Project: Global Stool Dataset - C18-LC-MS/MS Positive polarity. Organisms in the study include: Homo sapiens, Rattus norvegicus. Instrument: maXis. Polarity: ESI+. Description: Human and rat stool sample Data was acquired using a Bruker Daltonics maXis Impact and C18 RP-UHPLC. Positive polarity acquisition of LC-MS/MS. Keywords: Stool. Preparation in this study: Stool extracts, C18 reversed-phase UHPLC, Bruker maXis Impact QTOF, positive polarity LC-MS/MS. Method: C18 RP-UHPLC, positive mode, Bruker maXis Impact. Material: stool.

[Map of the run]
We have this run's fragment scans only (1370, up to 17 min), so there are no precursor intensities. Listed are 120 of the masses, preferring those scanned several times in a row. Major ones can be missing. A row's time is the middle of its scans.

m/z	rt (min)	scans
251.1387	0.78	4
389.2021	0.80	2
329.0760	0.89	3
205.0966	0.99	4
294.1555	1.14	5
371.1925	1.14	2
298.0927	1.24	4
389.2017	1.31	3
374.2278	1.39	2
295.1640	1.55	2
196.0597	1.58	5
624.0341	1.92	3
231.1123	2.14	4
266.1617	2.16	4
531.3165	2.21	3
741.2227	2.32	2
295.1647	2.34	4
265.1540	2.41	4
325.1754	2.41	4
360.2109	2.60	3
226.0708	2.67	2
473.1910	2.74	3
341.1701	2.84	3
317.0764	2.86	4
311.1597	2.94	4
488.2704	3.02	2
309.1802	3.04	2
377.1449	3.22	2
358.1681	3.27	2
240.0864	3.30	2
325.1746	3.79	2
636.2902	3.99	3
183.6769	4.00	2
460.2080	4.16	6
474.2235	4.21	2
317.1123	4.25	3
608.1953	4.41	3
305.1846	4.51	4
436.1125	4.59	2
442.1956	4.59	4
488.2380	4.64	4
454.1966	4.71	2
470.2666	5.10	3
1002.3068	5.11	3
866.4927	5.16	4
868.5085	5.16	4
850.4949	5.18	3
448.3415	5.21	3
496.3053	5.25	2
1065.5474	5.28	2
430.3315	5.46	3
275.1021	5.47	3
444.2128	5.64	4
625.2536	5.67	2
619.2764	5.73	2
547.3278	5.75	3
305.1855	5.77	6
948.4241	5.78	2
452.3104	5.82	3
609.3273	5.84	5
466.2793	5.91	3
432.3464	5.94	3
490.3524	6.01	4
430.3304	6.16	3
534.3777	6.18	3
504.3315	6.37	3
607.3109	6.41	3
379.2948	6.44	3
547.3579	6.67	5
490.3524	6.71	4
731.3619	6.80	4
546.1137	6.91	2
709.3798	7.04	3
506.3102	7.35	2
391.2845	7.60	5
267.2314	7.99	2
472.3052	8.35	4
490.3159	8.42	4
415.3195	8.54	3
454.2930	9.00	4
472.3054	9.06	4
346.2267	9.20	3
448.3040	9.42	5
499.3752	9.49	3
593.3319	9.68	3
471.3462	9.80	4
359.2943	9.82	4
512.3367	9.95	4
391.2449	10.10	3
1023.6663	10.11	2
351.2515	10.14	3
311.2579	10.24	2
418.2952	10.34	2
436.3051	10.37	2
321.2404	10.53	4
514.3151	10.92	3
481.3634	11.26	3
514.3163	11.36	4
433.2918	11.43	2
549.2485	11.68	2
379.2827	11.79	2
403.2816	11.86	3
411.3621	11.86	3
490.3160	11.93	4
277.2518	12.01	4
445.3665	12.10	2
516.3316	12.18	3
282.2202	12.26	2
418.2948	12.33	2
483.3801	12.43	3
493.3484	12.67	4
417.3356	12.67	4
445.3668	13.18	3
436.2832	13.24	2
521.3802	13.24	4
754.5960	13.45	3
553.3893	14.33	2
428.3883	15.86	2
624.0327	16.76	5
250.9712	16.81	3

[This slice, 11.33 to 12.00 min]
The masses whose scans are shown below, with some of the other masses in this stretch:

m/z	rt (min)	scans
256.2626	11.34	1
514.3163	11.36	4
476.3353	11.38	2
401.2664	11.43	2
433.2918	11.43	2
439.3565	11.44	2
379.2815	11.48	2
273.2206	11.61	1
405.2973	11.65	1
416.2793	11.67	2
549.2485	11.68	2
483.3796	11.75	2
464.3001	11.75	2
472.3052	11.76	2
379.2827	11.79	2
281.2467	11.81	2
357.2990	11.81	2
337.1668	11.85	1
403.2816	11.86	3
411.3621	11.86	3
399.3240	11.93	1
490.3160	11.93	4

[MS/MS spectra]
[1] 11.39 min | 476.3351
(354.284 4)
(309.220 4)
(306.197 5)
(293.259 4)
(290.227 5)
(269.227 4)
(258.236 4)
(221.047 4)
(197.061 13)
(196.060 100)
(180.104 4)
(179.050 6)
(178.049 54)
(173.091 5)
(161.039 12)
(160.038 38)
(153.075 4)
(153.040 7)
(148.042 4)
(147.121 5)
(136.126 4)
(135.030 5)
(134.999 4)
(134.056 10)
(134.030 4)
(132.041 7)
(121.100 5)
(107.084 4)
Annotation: By mass alone: 135.030 C5H3N4O+, 121.100 C9H13+.

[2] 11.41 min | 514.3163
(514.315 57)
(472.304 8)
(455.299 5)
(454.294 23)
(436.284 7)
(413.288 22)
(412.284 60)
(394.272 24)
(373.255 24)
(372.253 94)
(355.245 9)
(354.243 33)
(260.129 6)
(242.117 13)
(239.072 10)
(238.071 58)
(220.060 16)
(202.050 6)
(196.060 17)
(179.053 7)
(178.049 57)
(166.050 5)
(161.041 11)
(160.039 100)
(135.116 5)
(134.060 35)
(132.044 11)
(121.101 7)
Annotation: Assigned ions: 412.284 C26H38NO3+, 372.253 C23H34NO3+, 238.071 C11H12NO5+, 160.039 C9H6NO2+. The ion is best explained as C30H44NO6+.

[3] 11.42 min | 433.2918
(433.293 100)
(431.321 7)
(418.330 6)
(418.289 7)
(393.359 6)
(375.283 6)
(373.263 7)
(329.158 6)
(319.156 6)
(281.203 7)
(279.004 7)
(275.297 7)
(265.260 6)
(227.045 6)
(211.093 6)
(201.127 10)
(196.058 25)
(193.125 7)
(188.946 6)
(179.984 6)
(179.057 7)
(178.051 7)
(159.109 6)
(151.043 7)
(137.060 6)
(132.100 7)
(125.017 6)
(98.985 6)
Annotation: No confident match or formula.

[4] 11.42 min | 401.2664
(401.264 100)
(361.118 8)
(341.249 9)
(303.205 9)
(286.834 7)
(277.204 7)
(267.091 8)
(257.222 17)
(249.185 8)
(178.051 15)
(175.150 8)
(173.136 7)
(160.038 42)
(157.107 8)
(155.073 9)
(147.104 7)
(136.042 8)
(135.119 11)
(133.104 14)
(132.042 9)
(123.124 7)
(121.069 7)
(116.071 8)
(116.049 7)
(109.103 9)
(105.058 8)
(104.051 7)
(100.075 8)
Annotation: By mass alone: 157.107 C6H13N4O+, 116.071 C5H10NO2+, 116.049 C8H6N+.

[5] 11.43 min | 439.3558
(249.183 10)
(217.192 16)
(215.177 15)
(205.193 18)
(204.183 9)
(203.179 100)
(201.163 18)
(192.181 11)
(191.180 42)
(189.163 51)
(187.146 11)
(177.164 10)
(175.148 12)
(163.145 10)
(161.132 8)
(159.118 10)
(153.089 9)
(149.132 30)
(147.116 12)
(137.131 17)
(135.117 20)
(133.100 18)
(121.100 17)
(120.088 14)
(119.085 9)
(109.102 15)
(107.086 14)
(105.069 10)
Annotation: Peaks explained: 203.179 C15H23+, 189.163 C14H21+. Composition C30H47O2+; not identified further. Estimated probability 1.00.

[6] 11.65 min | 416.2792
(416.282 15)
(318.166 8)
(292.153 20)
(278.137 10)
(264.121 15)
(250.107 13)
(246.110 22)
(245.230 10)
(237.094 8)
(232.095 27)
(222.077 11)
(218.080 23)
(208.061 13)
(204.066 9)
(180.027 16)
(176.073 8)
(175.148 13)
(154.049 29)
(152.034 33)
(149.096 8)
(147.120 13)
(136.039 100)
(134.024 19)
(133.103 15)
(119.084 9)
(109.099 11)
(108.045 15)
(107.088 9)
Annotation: C25H38NO4+; most likely C25H37NO4 as [M+H]+. No structure assigned. Estimated probability 0.92.

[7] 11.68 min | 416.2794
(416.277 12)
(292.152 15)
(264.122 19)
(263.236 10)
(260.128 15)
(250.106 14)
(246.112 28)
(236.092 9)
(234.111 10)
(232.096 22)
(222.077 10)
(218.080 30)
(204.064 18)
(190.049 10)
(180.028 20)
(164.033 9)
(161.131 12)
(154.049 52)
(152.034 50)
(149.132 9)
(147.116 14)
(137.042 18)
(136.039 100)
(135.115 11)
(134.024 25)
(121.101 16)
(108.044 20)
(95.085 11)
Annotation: Fragment formulas: 246.112 C14H16NO3+, 218.080 C12H12NO3+, 154.049 C7H8NO3+, 152.034 C7H6NO3+, 136.039 C7H6NO2+, 134.024 C7H4NO2+. C25H38NO4+; most likely C25H37NO4 as [M+H]+. No structure assigned. Estimated probability 0.92.

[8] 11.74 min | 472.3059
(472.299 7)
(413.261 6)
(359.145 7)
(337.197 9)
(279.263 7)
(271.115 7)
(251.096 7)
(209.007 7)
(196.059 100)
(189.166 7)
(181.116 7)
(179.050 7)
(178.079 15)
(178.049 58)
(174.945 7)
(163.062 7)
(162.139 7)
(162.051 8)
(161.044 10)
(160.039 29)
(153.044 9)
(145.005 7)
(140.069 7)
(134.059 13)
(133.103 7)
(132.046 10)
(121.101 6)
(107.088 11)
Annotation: Fragment formulas: 196.059 C9H10NO4+, 178.049 C9H8NO3+, 160.039 C9H6NO2+. Best ion formula, uncertain: C28H42NO5+. Estimated probability 0.79.

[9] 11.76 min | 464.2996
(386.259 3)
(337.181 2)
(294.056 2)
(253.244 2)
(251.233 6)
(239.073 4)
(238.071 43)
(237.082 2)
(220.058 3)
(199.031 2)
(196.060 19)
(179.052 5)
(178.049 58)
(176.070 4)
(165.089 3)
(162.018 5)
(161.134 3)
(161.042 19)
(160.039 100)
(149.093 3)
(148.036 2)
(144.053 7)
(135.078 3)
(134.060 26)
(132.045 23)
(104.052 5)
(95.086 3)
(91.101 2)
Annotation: Fragment formulas: 238.071 C11H12NO5+, 196.060 C9H10NO4+, 178.049 C9H8NO3+, 160.039 C9H6NO2+, 134.060 C8H8NO+, 132.045 C8H6NO+. Best ion formula, uncertain: C26H42NO6+. Estimated probability 0.58.

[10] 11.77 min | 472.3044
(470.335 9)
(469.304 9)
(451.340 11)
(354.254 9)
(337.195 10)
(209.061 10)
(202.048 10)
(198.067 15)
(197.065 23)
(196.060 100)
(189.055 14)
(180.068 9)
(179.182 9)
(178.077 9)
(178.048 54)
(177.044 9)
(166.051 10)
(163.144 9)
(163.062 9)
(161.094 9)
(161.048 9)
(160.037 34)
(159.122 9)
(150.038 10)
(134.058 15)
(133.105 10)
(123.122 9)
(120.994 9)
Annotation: Assigned product ions: 202.048 C11H8NO3+, 196.060 C9H10NO4+, 178.048 C9H8NO3+. Best ion formula, uncertain: C28H42NO5+. Estimated probability 0.83.

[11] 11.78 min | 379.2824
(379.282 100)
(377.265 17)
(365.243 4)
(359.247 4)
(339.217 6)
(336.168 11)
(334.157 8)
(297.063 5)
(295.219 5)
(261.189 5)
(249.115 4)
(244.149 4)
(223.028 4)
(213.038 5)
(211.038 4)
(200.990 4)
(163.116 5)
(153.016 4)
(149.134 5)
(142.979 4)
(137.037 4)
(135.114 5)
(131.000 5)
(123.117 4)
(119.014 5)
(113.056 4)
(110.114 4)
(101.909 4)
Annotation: Best ion formula, uncertain: C23H39O4+. This scan alone may not settle the call.

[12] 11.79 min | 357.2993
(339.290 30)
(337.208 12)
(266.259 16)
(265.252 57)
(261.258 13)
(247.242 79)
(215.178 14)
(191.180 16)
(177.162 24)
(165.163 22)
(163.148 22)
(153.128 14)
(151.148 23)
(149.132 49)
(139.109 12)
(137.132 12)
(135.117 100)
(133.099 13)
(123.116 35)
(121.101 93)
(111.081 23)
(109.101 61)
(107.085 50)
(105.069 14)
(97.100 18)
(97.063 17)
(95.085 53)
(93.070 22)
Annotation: Peaks explained: 265.252 C18H33O+, 247.242 C18H31+, 135.117 C10H15+, 121.101 C9H13+, 109.101 C8H13+, 95.085 C7H11+. [M+H]+ of C21H40O4. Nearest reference: MG 18:1; the fit is partial.

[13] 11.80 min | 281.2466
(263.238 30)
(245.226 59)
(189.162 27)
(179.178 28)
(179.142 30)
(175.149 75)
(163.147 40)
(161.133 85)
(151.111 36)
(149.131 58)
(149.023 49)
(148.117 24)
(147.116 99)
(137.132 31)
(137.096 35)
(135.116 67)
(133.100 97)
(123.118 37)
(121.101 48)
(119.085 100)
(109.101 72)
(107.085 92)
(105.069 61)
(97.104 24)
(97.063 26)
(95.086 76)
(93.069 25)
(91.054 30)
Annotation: Peaks explained: 147.116 C11H15+, 133.100 C10H13+, 119.085 C9H11+, 109.101 C8H13+, 107.085 C8H11+, 95.086 C7H11+. Composition C18H33O2+; not identified further. Estimated probability 1.00.

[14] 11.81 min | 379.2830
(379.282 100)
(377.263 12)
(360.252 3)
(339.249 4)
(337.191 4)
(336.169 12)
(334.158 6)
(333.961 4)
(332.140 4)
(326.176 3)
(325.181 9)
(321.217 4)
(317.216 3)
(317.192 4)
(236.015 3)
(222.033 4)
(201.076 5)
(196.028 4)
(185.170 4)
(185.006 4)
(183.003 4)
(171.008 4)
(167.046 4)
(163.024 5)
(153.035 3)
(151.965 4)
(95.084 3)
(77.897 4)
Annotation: Best ion formula, uncertain: C23H39O4+. This scan alone may not settle the call.

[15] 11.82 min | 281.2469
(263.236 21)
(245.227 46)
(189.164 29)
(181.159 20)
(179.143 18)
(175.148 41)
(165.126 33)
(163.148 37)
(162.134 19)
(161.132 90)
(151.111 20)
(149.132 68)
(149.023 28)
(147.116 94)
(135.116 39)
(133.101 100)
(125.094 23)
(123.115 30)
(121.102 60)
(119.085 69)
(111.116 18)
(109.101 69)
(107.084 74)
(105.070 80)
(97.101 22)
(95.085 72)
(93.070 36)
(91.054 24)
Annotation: Fragment formulas: 147.116 C11H15+, 133.101 C10H13+. Composition C18H33O2+; not identified further. Estimated probability 1.00.

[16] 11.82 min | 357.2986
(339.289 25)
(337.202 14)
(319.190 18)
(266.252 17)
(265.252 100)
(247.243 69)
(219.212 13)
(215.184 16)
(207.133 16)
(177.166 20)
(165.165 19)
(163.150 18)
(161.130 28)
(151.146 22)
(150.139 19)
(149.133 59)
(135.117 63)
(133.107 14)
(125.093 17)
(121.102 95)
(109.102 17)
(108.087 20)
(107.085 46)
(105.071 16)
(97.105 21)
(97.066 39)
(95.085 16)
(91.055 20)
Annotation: C21H41O4+; most likely C21H40O4 as [M+H]+. No structure assigned.

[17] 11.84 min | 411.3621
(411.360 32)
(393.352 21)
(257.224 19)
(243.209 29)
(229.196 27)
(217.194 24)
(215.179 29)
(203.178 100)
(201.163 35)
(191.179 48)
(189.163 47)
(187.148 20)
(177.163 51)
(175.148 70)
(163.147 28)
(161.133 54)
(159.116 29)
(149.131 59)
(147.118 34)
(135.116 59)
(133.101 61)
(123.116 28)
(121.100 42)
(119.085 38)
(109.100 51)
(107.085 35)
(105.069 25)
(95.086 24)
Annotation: Assigned ions: 203.178 C15H23+, 175.148 C13H19+, 133.101 C10H13+. C29H47O+; most likely C29H46O as [M+H]+. No structure assigned. Estimated probability 0.83. Class: Prenol lipids.
Possible structures for C29H46O [M+H]+ (probability): CC1(C)CCC2CCC3(C)C(=CCC4C5(C)CCC(=O)C(C)(C)C5CCC43C)C2C1 0.29; CC1CCC2(C)CCC3(C)C(=CCC4C5(C)CCC(=O)C(C)C5CCC43C)C2C1C 0.03; other 0.68

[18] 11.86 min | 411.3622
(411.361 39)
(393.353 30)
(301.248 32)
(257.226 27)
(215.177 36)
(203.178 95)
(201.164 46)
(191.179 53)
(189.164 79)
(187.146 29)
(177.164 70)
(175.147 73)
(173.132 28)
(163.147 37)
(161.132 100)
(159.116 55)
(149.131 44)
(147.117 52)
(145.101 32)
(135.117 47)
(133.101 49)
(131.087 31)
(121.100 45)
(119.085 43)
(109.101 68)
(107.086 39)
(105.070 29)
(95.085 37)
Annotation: Fragments: 203.178 C15H23+, 189.164 C14H21+, 161.132 C12H17+. C29H47O+; most likely C29H46O as [M+H]+. No structure assigned. Estimated probability 0.82.
Possible structures for C29H46O [M+H]+ (probability): CC1(C)CCC2CCC3(C)C(=CCC4C5(C)CCC(=O)C(C)(C)C5CCC43C)C2C1 0.29; CC1CCC2(C)CCC3(C)C(=CCC4C5(C)CCC(=O)C(C)C5CCC43C)C2C1C 0.03; other 0.68

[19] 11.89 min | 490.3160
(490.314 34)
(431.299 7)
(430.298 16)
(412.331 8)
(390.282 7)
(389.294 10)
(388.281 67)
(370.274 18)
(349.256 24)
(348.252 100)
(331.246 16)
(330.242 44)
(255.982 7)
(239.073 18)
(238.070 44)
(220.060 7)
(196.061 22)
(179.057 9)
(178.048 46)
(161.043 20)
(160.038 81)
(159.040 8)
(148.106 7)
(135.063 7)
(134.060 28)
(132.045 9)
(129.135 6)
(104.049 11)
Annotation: By mass alone: 104.049 C7H6N+.

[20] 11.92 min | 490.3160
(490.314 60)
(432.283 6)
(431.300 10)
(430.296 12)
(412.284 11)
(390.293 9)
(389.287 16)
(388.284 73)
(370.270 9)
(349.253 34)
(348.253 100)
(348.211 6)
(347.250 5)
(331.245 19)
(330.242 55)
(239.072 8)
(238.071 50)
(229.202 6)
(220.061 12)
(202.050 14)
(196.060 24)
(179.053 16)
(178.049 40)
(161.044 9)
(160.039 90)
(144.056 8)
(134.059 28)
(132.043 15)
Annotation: Ranked ion formulas (unconfirmed): C28H44NO6+ 0.75. If C28H44NO6+: assigned ions: 348.253 C21H34NO3+, 160.039 C9H6NO2+. Mass differences fit C2H4O2 to 430.296.

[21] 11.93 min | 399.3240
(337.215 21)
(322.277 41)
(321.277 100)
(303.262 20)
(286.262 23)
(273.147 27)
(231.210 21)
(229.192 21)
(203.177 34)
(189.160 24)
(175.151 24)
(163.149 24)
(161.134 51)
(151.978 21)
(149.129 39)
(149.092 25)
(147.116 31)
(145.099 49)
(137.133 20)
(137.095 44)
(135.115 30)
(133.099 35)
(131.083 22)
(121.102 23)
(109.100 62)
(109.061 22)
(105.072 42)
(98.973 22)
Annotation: Best ion formula, uncertain: C27H43O2+. Much of the strong signal is not assigned to this ion.

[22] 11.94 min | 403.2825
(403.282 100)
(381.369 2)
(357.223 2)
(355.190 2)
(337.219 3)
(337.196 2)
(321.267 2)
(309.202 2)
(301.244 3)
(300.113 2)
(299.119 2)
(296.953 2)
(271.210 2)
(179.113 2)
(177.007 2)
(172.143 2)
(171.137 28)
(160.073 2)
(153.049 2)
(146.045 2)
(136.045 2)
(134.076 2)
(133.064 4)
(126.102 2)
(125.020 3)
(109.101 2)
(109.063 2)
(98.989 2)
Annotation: Best ion formula, uncertain: C25H39O4+. This scan alone may not settle the call. Estimated probability 0.78.

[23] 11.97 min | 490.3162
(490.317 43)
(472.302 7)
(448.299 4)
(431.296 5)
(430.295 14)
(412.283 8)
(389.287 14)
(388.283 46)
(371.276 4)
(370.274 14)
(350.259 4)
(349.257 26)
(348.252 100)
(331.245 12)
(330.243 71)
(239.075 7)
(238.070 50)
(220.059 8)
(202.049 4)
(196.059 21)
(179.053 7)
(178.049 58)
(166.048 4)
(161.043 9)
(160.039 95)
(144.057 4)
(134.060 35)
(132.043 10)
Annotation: Precursor ion composition C28H44NO6+; no structure assigned.

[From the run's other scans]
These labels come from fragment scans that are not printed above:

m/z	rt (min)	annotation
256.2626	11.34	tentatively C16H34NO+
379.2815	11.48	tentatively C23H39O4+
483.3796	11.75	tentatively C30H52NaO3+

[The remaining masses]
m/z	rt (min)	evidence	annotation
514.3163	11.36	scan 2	C30H44NO6+
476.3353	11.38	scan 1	unknown
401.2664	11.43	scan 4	unknown
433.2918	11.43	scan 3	unknown
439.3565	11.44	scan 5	C30H47O2+
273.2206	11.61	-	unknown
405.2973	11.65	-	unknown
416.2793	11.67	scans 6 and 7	probably C25H37NO4 [M+H]+
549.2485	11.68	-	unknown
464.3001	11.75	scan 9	tentatively C26H42NO6+
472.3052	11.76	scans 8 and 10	tentatively C28H42NO5+
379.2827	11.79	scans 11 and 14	tentatively C23H39O4+
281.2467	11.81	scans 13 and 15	C18H33O2+
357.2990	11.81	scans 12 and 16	tentatively MG 18:1 or an isomer, C21H40O4 [M+H]+
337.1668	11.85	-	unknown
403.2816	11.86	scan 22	tentatively C25H39O4+
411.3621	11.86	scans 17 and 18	probably C29H46O [M+H]+
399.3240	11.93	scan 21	tentatively C27H43O2+ (the spectrum may be mixed)
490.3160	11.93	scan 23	C28H44NO6+